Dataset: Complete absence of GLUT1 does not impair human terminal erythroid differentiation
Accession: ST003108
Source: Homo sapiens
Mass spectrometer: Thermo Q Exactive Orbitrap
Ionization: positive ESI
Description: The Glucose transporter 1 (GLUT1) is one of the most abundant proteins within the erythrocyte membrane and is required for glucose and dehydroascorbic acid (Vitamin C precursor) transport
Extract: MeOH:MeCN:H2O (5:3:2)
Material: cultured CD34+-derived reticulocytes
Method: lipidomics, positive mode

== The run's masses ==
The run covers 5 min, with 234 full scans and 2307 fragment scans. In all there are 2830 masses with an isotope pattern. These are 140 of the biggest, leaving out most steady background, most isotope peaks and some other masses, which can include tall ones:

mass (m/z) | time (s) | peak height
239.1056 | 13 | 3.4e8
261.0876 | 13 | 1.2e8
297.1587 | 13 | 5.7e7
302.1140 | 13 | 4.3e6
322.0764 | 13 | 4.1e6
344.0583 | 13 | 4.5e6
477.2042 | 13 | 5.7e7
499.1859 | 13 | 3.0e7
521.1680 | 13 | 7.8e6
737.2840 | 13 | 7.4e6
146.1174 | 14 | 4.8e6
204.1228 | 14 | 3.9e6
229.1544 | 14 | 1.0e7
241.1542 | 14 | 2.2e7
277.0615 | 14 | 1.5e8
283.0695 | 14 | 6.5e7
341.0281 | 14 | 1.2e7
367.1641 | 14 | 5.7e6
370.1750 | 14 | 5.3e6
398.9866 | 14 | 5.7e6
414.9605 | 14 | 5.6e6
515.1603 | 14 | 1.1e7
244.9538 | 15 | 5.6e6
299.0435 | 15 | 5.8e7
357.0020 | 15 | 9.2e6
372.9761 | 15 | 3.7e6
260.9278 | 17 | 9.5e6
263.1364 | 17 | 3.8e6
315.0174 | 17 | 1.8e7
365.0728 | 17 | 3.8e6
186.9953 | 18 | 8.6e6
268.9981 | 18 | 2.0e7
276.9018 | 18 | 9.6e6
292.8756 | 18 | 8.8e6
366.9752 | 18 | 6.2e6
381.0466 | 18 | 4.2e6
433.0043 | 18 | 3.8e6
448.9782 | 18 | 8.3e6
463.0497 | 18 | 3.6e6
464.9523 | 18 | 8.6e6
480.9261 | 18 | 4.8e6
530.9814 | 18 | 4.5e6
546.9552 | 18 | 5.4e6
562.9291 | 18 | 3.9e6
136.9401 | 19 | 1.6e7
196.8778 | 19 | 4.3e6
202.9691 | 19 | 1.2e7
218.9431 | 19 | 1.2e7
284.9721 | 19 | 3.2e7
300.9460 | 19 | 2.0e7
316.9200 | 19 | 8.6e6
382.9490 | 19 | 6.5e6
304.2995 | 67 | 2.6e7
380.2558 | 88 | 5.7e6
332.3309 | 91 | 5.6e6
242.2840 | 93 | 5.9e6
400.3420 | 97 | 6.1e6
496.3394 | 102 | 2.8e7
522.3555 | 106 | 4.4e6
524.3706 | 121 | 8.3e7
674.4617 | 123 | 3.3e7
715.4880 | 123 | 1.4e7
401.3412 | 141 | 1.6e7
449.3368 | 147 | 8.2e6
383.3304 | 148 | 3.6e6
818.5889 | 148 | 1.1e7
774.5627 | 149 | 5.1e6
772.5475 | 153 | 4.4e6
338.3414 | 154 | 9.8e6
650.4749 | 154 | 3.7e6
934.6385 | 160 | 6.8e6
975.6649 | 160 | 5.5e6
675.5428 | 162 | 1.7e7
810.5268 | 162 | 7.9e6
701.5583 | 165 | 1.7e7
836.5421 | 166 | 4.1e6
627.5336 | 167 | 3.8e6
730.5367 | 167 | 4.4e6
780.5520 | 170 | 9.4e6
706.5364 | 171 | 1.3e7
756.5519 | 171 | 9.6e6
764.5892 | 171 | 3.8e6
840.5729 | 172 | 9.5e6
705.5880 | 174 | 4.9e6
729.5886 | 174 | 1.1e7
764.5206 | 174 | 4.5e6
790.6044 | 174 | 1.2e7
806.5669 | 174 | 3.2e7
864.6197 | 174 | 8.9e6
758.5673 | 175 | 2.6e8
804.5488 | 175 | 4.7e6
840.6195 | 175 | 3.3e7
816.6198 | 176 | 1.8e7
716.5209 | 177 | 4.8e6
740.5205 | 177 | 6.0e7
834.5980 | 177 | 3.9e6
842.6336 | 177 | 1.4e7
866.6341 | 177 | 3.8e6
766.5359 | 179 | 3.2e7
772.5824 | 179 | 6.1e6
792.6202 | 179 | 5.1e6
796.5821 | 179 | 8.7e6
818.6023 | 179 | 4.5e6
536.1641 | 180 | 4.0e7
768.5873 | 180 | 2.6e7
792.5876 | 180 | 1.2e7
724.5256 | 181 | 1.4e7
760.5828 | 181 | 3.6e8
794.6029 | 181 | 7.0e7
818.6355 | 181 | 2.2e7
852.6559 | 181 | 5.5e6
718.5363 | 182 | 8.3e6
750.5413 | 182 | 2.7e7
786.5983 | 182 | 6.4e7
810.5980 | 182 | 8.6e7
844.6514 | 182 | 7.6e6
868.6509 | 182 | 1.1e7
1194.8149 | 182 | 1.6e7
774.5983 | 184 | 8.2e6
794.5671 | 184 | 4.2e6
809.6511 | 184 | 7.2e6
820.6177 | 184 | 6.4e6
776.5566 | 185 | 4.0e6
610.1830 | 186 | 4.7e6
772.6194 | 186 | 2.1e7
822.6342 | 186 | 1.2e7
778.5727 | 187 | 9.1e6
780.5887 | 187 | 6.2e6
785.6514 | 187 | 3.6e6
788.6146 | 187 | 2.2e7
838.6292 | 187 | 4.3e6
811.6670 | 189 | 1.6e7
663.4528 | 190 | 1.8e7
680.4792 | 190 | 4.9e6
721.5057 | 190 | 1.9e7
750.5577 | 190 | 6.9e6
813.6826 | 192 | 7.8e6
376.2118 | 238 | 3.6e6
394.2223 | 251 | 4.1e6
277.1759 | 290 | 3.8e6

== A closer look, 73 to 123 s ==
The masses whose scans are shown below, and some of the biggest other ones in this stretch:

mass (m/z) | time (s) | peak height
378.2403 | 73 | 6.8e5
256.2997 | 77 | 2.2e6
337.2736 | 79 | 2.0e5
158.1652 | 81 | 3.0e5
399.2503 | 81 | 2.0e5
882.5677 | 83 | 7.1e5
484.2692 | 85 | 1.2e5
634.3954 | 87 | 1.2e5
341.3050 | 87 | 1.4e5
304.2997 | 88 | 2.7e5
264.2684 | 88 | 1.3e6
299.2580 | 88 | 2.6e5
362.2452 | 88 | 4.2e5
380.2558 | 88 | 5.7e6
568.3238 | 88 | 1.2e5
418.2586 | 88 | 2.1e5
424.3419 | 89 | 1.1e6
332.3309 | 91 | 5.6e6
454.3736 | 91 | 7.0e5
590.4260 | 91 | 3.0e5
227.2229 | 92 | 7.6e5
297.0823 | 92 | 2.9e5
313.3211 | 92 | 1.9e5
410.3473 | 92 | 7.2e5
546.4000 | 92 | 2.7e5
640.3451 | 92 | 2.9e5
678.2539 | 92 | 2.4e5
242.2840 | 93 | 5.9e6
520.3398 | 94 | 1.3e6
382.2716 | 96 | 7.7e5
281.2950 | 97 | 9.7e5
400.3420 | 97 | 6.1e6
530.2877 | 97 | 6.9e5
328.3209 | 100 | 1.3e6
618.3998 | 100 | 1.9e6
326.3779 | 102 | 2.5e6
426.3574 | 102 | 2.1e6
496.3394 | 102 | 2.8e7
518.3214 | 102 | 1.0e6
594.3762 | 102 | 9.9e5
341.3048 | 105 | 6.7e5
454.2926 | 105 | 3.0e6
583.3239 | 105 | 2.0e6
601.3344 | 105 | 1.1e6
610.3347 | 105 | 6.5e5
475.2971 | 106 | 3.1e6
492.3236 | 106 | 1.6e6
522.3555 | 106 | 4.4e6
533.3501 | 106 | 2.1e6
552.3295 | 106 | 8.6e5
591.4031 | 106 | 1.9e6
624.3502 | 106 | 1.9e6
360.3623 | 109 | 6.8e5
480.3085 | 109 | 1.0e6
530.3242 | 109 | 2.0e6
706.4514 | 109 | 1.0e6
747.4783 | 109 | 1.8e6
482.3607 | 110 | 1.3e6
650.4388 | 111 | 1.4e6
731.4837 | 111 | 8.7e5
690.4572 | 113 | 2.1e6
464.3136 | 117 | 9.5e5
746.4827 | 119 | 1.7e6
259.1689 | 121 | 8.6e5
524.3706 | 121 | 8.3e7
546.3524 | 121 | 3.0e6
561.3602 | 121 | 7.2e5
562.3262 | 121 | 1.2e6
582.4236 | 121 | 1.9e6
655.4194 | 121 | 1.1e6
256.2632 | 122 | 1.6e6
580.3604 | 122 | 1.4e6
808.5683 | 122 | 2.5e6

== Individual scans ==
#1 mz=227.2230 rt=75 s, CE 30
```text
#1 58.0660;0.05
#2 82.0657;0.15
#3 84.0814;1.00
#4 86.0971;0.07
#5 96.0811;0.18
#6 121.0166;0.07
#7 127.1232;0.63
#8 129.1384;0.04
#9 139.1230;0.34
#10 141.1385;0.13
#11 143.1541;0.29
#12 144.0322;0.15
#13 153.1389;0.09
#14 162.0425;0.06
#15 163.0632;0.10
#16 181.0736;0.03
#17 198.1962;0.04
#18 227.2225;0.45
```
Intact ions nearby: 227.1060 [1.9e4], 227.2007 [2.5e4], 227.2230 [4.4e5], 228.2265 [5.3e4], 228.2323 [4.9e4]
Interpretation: Ion C12H27N4+, likely [M+H]+ of C12H26N4; structure open. Confidence 0.98.
Candidates for C12H26N4 [M+H]+, with the chance of each: 1,5,9,13-tetrazacyclohexadec-13-ene, C1=NCCCNCCCNCCCNCC1: 28%; 2-[4-(1,3-diazinan-2-yl)butyl]-1,3-diazinane, C1CNC(CCCCC2NCCCN2)NC1: 6%; 1,4,8,11-tetrazabicyclo[6.6.2]hexadecane, C1CNCCN2CCCNCCN(C1)CC2: 5%; 1-[4-(1,3-diazinan-2-yl)butyl]-1,3-diazinane, C1CNC(CCCCN2CCCNC2)NC1: 3%; something else: 58%
Peak formulas, by exact mass: 227.2225 precursor; 153.1389 C9H17N2+ loss of C3H10N2; 143.1541 C8H19N2+ loss of C4H8N2; 141.1385 C8H17N2+ loss of C4H10N2; 139.1230 C8H15N2+ loss of C4H12N2; 127.1232 C7H15N2+ loss of C5H12N2; 96.0811 C6H10N+ loss of C6H17N3; 86.0971 C5H12N+ loss of C7H15N3; 84.0814 C5H10N+ loss of C7H17N3; 82.0657 C5H8N+ loss of C7H19N3; 58.0660 C3H8N+ loss of C9H19N3

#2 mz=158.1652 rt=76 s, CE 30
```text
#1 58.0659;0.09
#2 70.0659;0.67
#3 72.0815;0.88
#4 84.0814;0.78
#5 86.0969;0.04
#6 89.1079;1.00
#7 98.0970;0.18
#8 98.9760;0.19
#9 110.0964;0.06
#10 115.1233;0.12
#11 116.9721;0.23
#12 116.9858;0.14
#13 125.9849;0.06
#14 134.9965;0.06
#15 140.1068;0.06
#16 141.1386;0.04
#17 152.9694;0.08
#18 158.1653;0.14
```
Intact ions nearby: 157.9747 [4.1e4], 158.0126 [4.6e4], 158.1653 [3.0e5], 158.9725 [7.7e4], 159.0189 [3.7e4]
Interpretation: Ion C8H20N3+, likely [M+H]+ of C8H19N3; structure open. Confidence 0.94. Class: Organonitrogen compounds.
Candidates for C8H19N3 [M+H]+, with the chance of each: NCC=CCNCCCCN (in silico): 15%; CNCCCNCC=CCN (in silico): 3%; something else: 82%
Peak formulas, by exact mass: 158.1653 precursor; 115.1233 C6H15N2+ loss of C2H5N; 98.0970 C6H12N+ loss of C2H8N2; 89.1079 C4H13N2+ loss of C4H7N; 84.0814 C5H10N+ loss of C3H10N2; 72.0815 C4H10N+ loss of C4H10N2; 70.0659 C4H8N+ loss of C4H12N2; 58.0659 C3H8N+ loss of C5H12N2

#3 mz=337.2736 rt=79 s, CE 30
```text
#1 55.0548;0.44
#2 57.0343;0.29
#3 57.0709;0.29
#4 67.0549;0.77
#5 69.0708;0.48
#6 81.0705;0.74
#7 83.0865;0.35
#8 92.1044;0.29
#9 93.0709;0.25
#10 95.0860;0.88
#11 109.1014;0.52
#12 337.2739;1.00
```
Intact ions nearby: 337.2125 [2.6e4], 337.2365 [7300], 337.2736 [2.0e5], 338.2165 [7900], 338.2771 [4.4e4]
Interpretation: Likely the lipid MG 18:2 (C21H38O4, [M+H-H2O]+). Confidence 0.71.
Peak formulas, by exact mass: 337.2739 precursor; 109.1014 C8H13+; 95.0860 C7H11+; 93.0709 C7H9+; 83.0865 C6H11+; 81.0705 C6H9+; 69.0708 C5H9+; 67.0549 C5H7+; 57.0709 C4H9+; 57.0343 C3H5O+; 55.0548 C4H7+

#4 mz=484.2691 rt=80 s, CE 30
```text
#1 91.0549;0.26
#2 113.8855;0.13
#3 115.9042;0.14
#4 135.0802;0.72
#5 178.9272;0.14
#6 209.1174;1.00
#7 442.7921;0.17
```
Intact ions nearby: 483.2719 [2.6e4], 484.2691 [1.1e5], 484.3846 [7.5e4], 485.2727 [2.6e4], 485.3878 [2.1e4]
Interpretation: Ion C28H38NO6+, likely [M+NH4]+ of C28H34O6; structure open. Confidence 0.96.
Candidates for C28H34O6 [M+NH4]+, with the chance of each: CC(C)(c1ccc(OCC(O)CO)cc1)c1ccc(OCC(O)COCc2ccccc2)cc1 (in silico): 22%; something else: 78%
Peak formulas, by exact mass: 209.1174 C12H17O3+; 135.0802 C9H11O+; 91.0549 C7H7+

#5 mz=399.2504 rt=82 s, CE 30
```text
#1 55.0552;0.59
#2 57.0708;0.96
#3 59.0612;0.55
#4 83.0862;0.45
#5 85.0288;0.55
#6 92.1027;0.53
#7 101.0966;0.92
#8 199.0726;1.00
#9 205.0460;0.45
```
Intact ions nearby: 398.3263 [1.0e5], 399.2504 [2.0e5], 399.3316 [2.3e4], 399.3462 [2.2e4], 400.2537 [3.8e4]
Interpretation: Likely Tri(butoxyethyl)phosphate, CCCCOCCOP(=O)(OCCOCCCC)OCCOCCCC (C18H39O7P, [M+H]+). Confidence 0.89. Class: Organic phosphoric acids and derivatives.
Candidates for C18H39O7P [M+H]+, with the chance of each: Tri(butoxyethyl)phosphate, CCCCOCCOP(=O)(OCCOCCCC)OCCOCCCC: 89%; something else: 11%
Peak formulas, by exact mass: 101.0966 C6H13O+ (piece *CCOCCCC); 85.0288 C4H5O2+; 83.0862 C6H11+; 57.0708 C4H9+ (piece *CCCC); 55.0552 C4H7+

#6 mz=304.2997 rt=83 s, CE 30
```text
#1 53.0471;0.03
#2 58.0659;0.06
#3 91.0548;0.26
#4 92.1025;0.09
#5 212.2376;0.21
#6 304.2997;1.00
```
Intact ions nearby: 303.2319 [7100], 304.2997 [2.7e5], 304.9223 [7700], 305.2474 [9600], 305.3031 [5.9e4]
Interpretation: The ion is C21H38N+. Confidence 1.00. Class: Benzene and substituted derivatives.
Peak formulas, by exact mass: 304.2997 precursor; 212.2376 C14H30N+ loss of C7H8; 91.0548 C7H7+; 58.0659 C3H8N+

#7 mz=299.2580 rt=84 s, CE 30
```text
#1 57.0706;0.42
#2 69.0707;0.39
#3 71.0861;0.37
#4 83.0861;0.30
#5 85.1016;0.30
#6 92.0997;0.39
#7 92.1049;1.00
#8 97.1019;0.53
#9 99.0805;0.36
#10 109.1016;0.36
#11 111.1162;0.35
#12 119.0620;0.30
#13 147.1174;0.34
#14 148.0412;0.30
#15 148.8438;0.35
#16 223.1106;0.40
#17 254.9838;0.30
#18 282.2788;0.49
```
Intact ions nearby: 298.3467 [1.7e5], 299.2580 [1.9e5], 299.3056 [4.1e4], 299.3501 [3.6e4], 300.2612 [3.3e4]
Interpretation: The ion is C18H35O3+.

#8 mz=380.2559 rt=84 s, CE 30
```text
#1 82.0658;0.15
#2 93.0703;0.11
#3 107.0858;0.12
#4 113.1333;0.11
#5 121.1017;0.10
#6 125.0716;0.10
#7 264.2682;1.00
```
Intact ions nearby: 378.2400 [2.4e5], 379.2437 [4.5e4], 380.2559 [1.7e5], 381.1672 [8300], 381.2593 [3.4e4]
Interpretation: [M+H]+ of SPBP 18:1;O2, C18H38NO5P; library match, given at the level the spectrum supports.
Peak formulas, by exact mass: 121.1017 C9H13+; 107.0858 C8H11+; 93.0703 C7H9+; 82.0658 C5H8N+

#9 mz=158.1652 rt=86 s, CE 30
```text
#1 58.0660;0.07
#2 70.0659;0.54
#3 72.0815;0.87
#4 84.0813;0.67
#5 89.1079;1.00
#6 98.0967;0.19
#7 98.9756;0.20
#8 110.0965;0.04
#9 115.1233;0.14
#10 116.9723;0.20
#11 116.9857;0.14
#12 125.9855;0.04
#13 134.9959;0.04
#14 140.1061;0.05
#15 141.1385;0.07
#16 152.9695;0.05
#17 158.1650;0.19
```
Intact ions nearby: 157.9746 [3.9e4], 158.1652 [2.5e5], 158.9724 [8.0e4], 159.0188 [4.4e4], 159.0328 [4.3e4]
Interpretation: Ion C8H20N3+, likely [M+H]+ of C8H19N3; structure open. Confidence 0.94. Class: Organonitrogen compounds.
Candidates for C8H19N3 [M+H]+, with the chance of each: NCC=CCNCCCCN (in silico): 15%; CNCCCNCC=CCN (in silico): 3%; something else: 82%
Peak formulas, by exact mass: 158.1650 precursor; 141.1385 C8H17N2+ loss of NH3; 115.1233 C6H15N2+ loss of C2H5N; 98.0967 C6H12N+ loss of C2H8N2; 89.1079 C4H13N2+ loss of C4H7N; 84.0813 C5H10N+ loss of C3H10N2; 72.0815 C4H10N+ loss of C4H10N2; 70.0659 C4H8N+ loss of C4H12N2; 58.0660 C3H8N+ loss of C5H12N2

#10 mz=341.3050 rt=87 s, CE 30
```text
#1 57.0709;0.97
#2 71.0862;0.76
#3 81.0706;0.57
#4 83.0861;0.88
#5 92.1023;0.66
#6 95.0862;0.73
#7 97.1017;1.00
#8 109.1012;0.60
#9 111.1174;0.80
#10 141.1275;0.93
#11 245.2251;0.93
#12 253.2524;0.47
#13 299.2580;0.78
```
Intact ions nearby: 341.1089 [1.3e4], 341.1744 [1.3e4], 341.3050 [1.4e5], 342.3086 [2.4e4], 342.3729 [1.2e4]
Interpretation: The ion is C21H41O3+. Confidence 0.99. Class: Fatty Acyls. Possibly formed in the source.
Peak formulas, by exact mass: 299.2580 C18H35O3+ loss of C3H6; 141.1275 C9H17O+; 111.1174 C8H15+; 109.1012 C8H13+; 97.1017 C7H13+; 95.0862 C7H11+; 83.0861 C6H11+; 81.0706 C6H9+; 71.0862 C5H11+; 57.0709 C4H9+

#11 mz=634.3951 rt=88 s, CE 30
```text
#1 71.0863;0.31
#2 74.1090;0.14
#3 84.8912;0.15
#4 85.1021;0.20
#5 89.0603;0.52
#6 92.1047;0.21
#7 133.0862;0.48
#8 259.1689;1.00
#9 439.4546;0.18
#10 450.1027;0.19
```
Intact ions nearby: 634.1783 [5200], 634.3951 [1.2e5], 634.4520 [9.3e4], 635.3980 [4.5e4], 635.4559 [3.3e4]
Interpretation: Not annotated.

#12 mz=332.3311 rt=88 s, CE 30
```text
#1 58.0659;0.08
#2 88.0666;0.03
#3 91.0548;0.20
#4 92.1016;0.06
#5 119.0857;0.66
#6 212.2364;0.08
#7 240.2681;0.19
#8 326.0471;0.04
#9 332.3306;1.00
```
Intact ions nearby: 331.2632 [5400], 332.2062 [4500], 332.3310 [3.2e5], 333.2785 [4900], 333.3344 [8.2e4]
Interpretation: Best ion formula, uncertain: C23H42N+. Confidence 0.79.
Candidates for C23H42N [M]+, with the chance of each: dodecyl-[(4-ethylphenyl)methyl]-dimethylazanium, CCCCCCCCCCCC[N+](C)(C)Cc1ccc(CC)cc1: 27%; Benzyl-dimethyl-tetradecylammonium, CCCCCCCCCCCCCC[N+](C)(C)Cc1ccccc1: 8%; dodecyl-dimethyl-(1-phenylpropan-2-yl)azanium, CCCCCCCCCCCC[N+](C)(C)C(C)Cc1ccccc1: 6%; something else: 59%
Peak formulas, by exact mass: 332.3306 precursor; 119.0857 C9H11+; 91.0548 C7H7+; 58.0659 C3H8N+

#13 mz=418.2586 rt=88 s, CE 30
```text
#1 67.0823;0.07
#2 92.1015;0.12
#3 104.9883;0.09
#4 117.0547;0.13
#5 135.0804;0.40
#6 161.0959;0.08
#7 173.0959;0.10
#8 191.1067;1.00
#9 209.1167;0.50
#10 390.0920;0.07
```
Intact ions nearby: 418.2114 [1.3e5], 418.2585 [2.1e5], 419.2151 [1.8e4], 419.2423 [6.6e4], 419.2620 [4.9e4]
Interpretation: Ion C24H36NO5+, likely [M+NH4]+ of C24H32O5; structure open. Confidence 0.99. Class: Benzene and substituted derivatives.
Candidates for C24H32O5 [M+NH4]+, with the chance of each: CCCOCC(O)COc1ccc(C(C)(C)c2ccc(OCC3CO3)cc2)cc1: 27%; CC(C)OCC(O)COc1ccc(C(C)(C)c2ccc(OCC3CO3)cc2)cc1 (in silico): 16%; something else: 57%
Peak formulas, by exact mass: 191.1067 C12H15O2+; 173.0959 C12H13O+; 161.0959 C11H13O+; 135.0804 C9H11O+; 117.0547 C5H9O3+

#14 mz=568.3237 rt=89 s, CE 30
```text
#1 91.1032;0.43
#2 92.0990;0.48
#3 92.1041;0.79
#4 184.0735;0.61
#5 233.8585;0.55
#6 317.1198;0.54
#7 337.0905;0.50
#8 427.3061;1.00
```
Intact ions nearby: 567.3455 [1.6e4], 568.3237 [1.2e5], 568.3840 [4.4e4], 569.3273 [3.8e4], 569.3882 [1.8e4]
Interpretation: Best ion formula, uncertain: C26H51NO10P+. Much of the strong signal is not assigned to this ion.

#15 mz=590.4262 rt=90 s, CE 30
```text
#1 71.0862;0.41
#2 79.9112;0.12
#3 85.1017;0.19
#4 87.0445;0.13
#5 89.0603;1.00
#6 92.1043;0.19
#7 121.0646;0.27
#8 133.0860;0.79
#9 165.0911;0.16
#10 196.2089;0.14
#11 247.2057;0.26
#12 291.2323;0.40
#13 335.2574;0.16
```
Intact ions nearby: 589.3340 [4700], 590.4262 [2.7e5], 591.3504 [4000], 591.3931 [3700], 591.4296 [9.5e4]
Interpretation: [M+NH4]+ of C31H56O9; a weak lead is CCCCCCCCCc1ccc(OCCOCCOCCOCCOCCOCCOCCOCCO)cc1 or something close to it. Confidence 0.53. Class: Phenol ethers.
Candidates for C31H56O9 [M+NH4]+, with the chance of each: CCCCCCCCCc1ccc(OCCOCCOCCOCCOCCOCCOCCOCCO)cc1: 42%; CCCCCCC(C)(C)c1ccc(OCCOCCOCCOCCOCCOCCOCCOCCO)cc1: 7%; CCC(C)CCC(CC)c1ccc(OCCOCCOCCOCCOCCOCCOCCOCCO)cc1: 3%; something else: 48%
Peak formulas, by exact mass: 291.2323 C19H31O2+; 247.2057 C17H27O+; 165.0911 C10H13O2+; 121.0646 C8H9O+; 87.0445 C4H7O2+; 85.1017 C6H13+; 71.0862 C5H11+

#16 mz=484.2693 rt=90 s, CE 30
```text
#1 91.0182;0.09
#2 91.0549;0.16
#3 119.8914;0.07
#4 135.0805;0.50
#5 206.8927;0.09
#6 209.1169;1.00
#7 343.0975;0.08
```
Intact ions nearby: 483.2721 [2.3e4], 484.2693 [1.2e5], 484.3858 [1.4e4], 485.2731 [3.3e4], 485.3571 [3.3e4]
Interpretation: Ion C28H38NO6+, likely [M+NH4]+ of C28H34O6; structure open.

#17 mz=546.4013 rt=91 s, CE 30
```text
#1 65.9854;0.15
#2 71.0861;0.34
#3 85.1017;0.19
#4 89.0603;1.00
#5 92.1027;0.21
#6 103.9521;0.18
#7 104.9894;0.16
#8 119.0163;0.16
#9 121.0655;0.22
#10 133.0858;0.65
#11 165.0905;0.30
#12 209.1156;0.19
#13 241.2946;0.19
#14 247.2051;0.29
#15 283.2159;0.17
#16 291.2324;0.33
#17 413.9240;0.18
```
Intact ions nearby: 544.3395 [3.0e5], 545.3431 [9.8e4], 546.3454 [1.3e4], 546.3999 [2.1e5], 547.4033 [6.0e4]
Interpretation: Unassigned.

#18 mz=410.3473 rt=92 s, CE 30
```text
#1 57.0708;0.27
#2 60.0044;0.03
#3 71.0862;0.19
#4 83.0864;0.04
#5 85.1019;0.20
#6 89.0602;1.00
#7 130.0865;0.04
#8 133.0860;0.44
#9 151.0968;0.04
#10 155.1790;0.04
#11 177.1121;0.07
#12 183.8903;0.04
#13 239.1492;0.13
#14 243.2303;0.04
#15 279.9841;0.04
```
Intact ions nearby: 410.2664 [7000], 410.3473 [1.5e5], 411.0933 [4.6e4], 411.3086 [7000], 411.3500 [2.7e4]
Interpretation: [M+NH4]+ of C21H44O6; a weak lead is 2-[2-[2-[2-(2-undecoxyethoxy)ethoxy]ethoxy]ethoxy]ethanol, CCCCCCCCCCCOCCOCCOCCOCCOCCO or something close to it. Confidence 0.56. Class: Organooxygen compounds.
Peak formulas, by exact mass: 239.1492 C10H23O6+ loss of C11H25N; 155.1790 C11H23+; 151.0968 C6H15O4+; 85.1019 C6H13+; 83.0864 C6H11+; 71.0862 C5H11+; 57.0708 C4H9+

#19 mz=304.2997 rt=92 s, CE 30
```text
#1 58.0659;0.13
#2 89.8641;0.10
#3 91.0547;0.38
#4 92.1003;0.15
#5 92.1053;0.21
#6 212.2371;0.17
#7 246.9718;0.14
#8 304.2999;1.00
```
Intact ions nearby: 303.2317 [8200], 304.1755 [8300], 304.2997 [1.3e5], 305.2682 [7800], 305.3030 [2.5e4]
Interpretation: The ion is C21H38N+. Confidence 1.00. Class: Benzene and substituted derivatives.
Peak formulas, by exact mass: 304.2999 precursor; 212.2371 C14H30N+ loss of C7H8; 91.0547 C7H7+; 58.0659 C3H8N+

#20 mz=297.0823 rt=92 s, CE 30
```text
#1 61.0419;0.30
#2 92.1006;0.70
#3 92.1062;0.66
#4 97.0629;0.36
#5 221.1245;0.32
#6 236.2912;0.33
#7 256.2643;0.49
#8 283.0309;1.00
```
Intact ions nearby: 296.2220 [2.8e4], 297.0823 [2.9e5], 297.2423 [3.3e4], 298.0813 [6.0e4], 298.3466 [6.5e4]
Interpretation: Reads as metal adduct ion. This scan alone may not settle the call. Confidence 0.75.

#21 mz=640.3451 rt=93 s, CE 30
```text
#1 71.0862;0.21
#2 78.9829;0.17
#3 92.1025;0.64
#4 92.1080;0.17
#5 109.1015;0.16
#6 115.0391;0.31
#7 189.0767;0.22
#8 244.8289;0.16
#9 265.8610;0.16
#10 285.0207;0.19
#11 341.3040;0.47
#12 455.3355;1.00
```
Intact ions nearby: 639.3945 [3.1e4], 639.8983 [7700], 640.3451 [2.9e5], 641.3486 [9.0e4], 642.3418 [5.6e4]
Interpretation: The ion is C29H55NO12P+. This scan alone may not settle the call.

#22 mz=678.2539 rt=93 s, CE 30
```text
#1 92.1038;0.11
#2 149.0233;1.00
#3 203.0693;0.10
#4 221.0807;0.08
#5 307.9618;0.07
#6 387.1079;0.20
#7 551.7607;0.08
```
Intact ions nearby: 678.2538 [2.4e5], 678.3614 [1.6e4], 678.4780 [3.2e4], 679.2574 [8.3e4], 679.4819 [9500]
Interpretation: Ion C36H40NO12+, likely [M+NH4]+ of C36H36O12; structure open. Confidence 0.75.
Candidates for C36H36O12 [M+NH4]+, with the chance of each: O=C1OCCCCOC(=O)c2ccc(cc2)C(=O)OCCCCOC(=O)c2ccc(cc2)C(=O)OCCCCOC(=O)c2ccc1cc2: 49%; something else: 51%
Peak formulas, by exact mass: 387.1079 C20H19O8+; 221.0807 C12H13O4+; 149.0233 C8H5O3+

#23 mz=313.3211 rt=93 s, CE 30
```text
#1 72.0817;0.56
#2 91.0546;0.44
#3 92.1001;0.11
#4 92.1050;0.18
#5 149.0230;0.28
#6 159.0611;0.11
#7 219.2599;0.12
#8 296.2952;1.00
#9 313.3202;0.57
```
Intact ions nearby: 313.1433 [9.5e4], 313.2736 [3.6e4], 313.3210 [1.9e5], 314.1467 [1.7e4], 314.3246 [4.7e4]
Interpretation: Losses from the precursor: NH3 to 296.2952.

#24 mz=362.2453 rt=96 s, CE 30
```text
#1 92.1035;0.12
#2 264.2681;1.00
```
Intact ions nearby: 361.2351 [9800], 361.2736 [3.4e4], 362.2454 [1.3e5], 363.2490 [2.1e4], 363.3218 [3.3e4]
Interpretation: Best ion formula, uncertain: C18H37NO4P+. This scan alone may not settle the call.

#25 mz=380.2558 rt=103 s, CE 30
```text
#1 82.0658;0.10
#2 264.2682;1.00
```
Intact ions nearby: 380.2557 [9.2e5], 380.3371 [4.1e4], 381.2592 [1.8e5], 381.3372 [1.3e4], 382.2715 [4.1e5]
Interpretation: C18H38NO5P, seen as [M+H]+: SPBP 18:1;O2. Only the carbons, unsaturation and extra oxygens of the chain are known. Belongs to sphingoid base phosphate.
Peak formulas, by exact mass: 82.0658 C5H8N+

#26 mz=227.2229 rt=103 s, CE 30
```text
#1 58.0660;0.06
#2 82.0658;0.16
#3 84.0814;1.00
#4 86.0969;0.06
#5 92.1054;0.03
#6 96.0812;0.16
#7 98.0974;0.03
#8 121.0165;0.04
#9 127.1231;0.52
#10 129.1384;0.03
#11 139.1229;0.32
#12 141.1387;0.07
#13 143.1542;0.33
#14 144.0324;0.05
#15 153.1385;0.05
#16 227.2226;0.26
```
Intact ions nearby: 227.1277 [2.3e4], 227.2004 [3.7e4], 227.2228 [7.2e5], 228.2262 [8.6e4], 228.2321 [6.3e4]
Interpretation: Ion C12H27N4+, likely [M+H]+ of C12H26N4; structure open. Confidence 0.99.
Candidates for C12H26N4 [M+H]+, with the chance of each: 1,5,9,13-tetrazacyclohexadec-13-ene, C1=NCCCNCCCNCCCNCC1: 28%; 2-[4-(1,3-diazinan-2-yl)butyl]-1,3-diazinane, C1CNC(CCCCC2NCCCN2)NC1: 6%; 1,4,8,11-tetrazabicyclo[6.6.2]hexadecane, C1CNCCN2CCCNCCN(C1)CC2: 5%; 1-[4-(1,3-diazinan-2-yl)butyl]-1,3-diazinane, C1CNC(CCCCN2CCCNC2)NC1: 3%; something else: 58%
Peak formulas, by exact mass: 227.2226 precursor; 153.1385 C9H17N2+ loss of C3H10N2; 143.1542 C8H19N2+ loss of C4H8N2; 141.1387 C8H17N2+ loss of C4H10N2; 139.1229 C8H15N2+ loss of C4H12N2; 127.1231 C7H15N2+ loss of C5H12N2; 96.0812 C6H10N+ loss of C6H17N3; 86.0969 C5H12N+ loss of C7H15N3; 84.0814 C5H10N+ loss of C7H17N3; 82.0658 C5H8N+ loss of C7H19N3; 58.0660 C3H8N+ loss of C9H19N3

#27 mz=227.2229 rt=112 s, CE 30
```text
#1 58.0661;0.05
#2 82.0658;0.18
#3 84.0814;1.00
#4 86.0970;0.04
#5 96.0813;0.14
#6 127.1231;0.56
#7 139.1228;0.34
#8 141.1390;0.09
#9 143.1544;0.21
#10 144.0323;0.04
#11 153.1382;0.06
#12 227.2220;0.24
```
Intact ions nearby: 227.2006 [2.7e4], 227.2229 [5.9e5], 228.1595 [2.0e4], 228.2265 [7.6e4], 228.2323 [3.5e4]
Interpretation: Ion C12H27N4+, likely [M+H]+ of C12H26N4; structure open. Confidence 0.99.
Candidates for C12H26N4 [M+H]+, with the chance of each: 1,5,9,13-tetrazacyclohexadec-13-ene, C1=NCCCNCCCNCCCNCC1: 28%; 2-[4-(1,3-diazinan-2-yl)butyl]-1,3-diazinane, C1CNC(CCCCC2NCCCN2)NC1: 6%; 1,4,8,11-tetrazabicyclo[6.6.2]hexadecane, C1CNCCN2CCCNCCN(C1)CC2: 5%; 1-[4-(1,3-diazinan-2-yl)butyl]-1,3-diazinane, C1CNC(CCCCN2CCCNC2)NC1: 3%; something else: 58%
Peak formulas, by exact mass: 227.2220 precursor; 153.1382 C9H17N2+ loss of C3H10N2; 143.1544 C8H19N2+ loss of C4H8N2; 141.1390 C8H17N2+ loss of C4H10N2; 139.1228 C8H15N2+ loss of C4H12N2; 127.1231 C7H15N2+ loss of C5H12N2; 96.0813 C6H10N+ loss of C6H17N3; 86.0970 C5H12N+ loss of C7H15N3; 84.0814 C5H10N+ loss of C7H17N3; 82.0658 C5H8N+ loss of C7H19N3; 58.0661 C3H8N+ loss of C9H19N3

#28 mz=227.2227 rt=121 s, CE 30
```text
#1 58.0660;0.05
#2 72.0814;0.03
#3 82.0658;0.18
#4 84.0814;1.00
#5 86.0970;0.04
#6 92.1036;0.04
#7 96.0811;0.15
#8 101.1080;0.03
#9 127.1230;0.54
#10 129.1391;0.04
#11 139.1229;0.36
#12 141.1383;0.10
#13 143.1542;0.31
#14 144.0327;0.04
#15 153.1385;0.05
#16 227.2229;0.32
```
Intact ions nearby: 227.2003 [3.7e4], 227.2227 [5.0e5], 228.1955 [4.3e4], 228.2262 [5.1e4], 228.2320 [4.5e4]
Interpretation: Ion C12H27N4+, likely [M+H]+ of C12H26N4; structure open. Confidence 0.99.
Candidates for C12H26N4 [M+H]+, with the chance of each: 1,5,9,13-tetrazacyclohexadec-13-ene, C1=NCCCNCCCNCCCNCC1: 28%; 2-[4-(1,3-diazinan-2-yl)butyl]-1,3-diazinane, C1CNC(CCCCC2NCCCN2)NC1: 6%; 1,4,8,11-tetrazabicyclo[6.6.2]hexadecane, C1CNCCN2CCCNCCN(C1)CC2: 5%; 1-[4-(1,3-diazinan-2-yl)butyl]-1,3-diazinane, C1CNC(CCCCN2CCCNC2)NC1: 3%; something else: 58%
Peak formulas, by exact mass: 227.2229 precursor; 153.1385 C9H17N2+ loss of C3H10N2; 143.1542 C8H19N2+ loss of C4H8N2; 141.1383 C8H17N2+ loss of C4H10N2; 139.1229 C8H15N2+ loss of C4H12N2; 127.1230 C7H15N2+ loss of C5H12N2; 96.0811 C6H10N+ loss of C6H17N3; 84.0814 C5H10N+ loss of C7H17N3; 82.0658 C5H8N+ loss of C7H19N3; 58.0660 C3H8N+ loss of C9H19N3

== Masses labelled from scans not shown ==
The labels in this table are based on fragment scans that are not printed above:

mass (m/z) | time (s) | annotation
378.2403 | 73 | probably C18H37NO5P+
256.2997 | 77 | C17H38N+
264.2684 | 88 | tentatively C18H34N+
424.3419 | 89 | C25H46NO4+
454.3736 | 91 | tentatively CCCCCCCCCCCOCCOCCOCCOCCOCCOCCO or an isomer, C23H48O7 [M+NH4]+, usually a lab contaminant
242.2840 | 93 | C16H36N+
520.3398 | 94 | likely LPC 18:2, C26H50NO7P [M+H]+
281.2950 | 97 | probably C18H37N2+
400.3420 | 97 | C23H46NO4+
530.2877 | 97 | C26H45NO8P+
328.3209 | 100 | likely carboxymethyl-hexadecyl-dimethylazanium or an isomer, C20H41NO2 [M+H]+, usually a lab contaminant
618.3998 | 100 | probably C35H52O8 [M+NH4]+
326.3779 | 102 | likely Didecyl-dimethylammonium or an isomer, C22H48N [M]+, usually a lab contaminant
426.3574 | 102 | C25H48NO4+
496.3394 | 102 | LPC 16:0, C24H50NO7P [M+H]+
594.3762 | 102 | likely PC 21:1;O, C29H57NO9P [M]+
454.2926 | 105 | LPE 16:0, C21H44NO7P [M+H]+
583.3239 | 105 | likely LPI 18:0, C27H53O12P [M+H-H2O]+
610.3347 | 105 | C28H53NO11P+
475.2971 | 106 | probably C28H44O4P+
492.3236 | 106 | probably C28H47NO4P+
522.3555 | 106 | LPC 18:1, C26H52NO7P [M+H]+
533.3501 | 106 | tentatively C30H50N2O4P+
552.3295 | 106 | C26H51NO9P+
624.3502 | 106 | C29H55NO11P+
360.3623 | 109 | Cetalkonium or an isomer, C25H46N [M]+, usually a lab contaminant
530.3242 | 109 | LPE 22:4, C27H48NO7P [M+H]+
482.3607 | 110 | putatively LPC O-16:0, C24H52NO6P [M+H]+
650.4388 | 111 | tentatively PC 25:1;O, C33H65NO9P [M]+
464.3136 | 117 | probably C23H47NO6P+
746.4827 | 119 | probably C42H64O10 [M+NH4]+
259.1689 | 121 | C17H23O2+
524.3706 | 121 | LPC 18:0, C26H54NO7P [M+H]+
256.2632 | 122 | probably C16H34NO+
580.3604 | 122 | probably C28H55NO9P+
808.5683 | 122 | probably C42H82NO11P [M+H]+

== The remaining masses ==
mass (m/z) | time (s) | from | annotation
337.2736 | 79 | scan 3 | likely MG 18:2, C21H38O4 [M+H-H2O]+
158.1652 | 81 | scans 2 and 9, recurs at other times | probably C8H19N3 [M+H]+ (perhaps background, or a peak's tail)
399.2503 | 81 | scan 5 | likely Tri(butoxyethyl)phosphate, C18H39O7P [M+H]+, usually a lab contaminant
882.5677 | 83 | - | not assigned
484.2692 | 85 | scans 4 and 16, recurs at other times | probably C28H34O6 [M+NH4]+ (perhaps background, or a peak's tail)
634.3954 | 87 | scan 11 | not assigned
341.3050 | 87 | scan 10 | C21H41O3+
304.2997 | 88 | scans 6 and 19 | C21H38N+
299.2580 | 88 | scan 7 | probably C18H35O3+
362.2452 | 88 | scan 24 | tentatively C18H37NO4P+
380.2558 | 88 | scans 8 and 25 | putatively SPBP 18:1;O2, C18H38NO5P [M+H]+
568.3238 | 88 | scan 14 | tentatively C26H51NO10P+ (the spectrum may be mixed)
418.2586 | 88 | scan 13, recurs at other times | probably C24H32O5 [M+NH4]+ (perhaps background, or a peak's tail)
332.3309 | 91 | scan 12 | tentatively C23H42N+
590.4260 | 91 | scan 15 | tentatively CCCCCCCCCc1ccc(OCCOCCOCCOCCOCCOCCOCCOCCO)cc1 or an isomer, C31H56O9 [M+NH4]+, usually a lab contaminant
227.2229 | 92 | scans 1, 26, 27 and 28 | probably C12H26N4 [M+H]+
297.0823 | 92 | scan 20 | probably a metal adduct ion
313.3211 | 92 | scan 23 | not assigned
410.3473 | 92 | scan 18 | tentatively 2-[2-[2-[2-(2-undecoxyethoxy)ethoxy]ethoxy]ethoxy]ethanol or an isomer, C21H44O6 [M+NH4]+, usually a lab contaminant
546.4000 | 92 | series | likely an ethoxylated polymer, one of a series 44.026 Da apart in neutral mass
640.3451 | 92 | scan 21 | probably C29H55NO12P+
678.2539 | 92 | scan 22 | probably C36H36O12 [M+NH4]+
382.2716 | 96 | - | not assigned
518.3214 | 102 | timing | probably [M+Na]+ of the molecule that gives 496.3394 (LPC 16:0)
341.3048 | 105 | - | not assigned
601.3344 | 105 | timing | probably [M+H]+ of the molecule that gives 583.3239 (likely LPI 18:0)
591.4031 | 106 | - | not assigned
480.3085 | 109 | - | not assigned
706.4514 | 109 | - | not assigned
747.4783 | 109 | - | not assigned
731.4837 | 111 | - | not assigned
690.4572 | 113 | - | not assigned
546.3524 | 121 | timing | probably [M+Na]+ of the molecule that gives 524.3706 (LPC 18:0)
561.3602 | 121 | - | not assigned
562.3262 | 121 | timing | probably [M+K]+ of the molecule that gives 524.3706 (LPC 18:0)
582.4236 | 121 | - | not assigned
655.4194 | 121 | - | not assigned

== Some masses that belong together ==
- At 102 s, 2 masses probably come from one molecule, LPC 16:0 (C24H50NO7P): 496.3394 [M+H]+ and 518.3214 [M+Na]+.
- At 105 s, 2 masses probably come from one molecule, likely LPI 18:0 (C27H53O12P): 583.3239 [M+H-H2O]+ and 601.3344 [M+H]+.
- At 121 s, 3 masses probably come from one molecule, LPC 18:0 (C26H54NO7P): 524.3706 [M+H]+, 546.3524 [M+Na]+ and 562.3262 [M+K]+.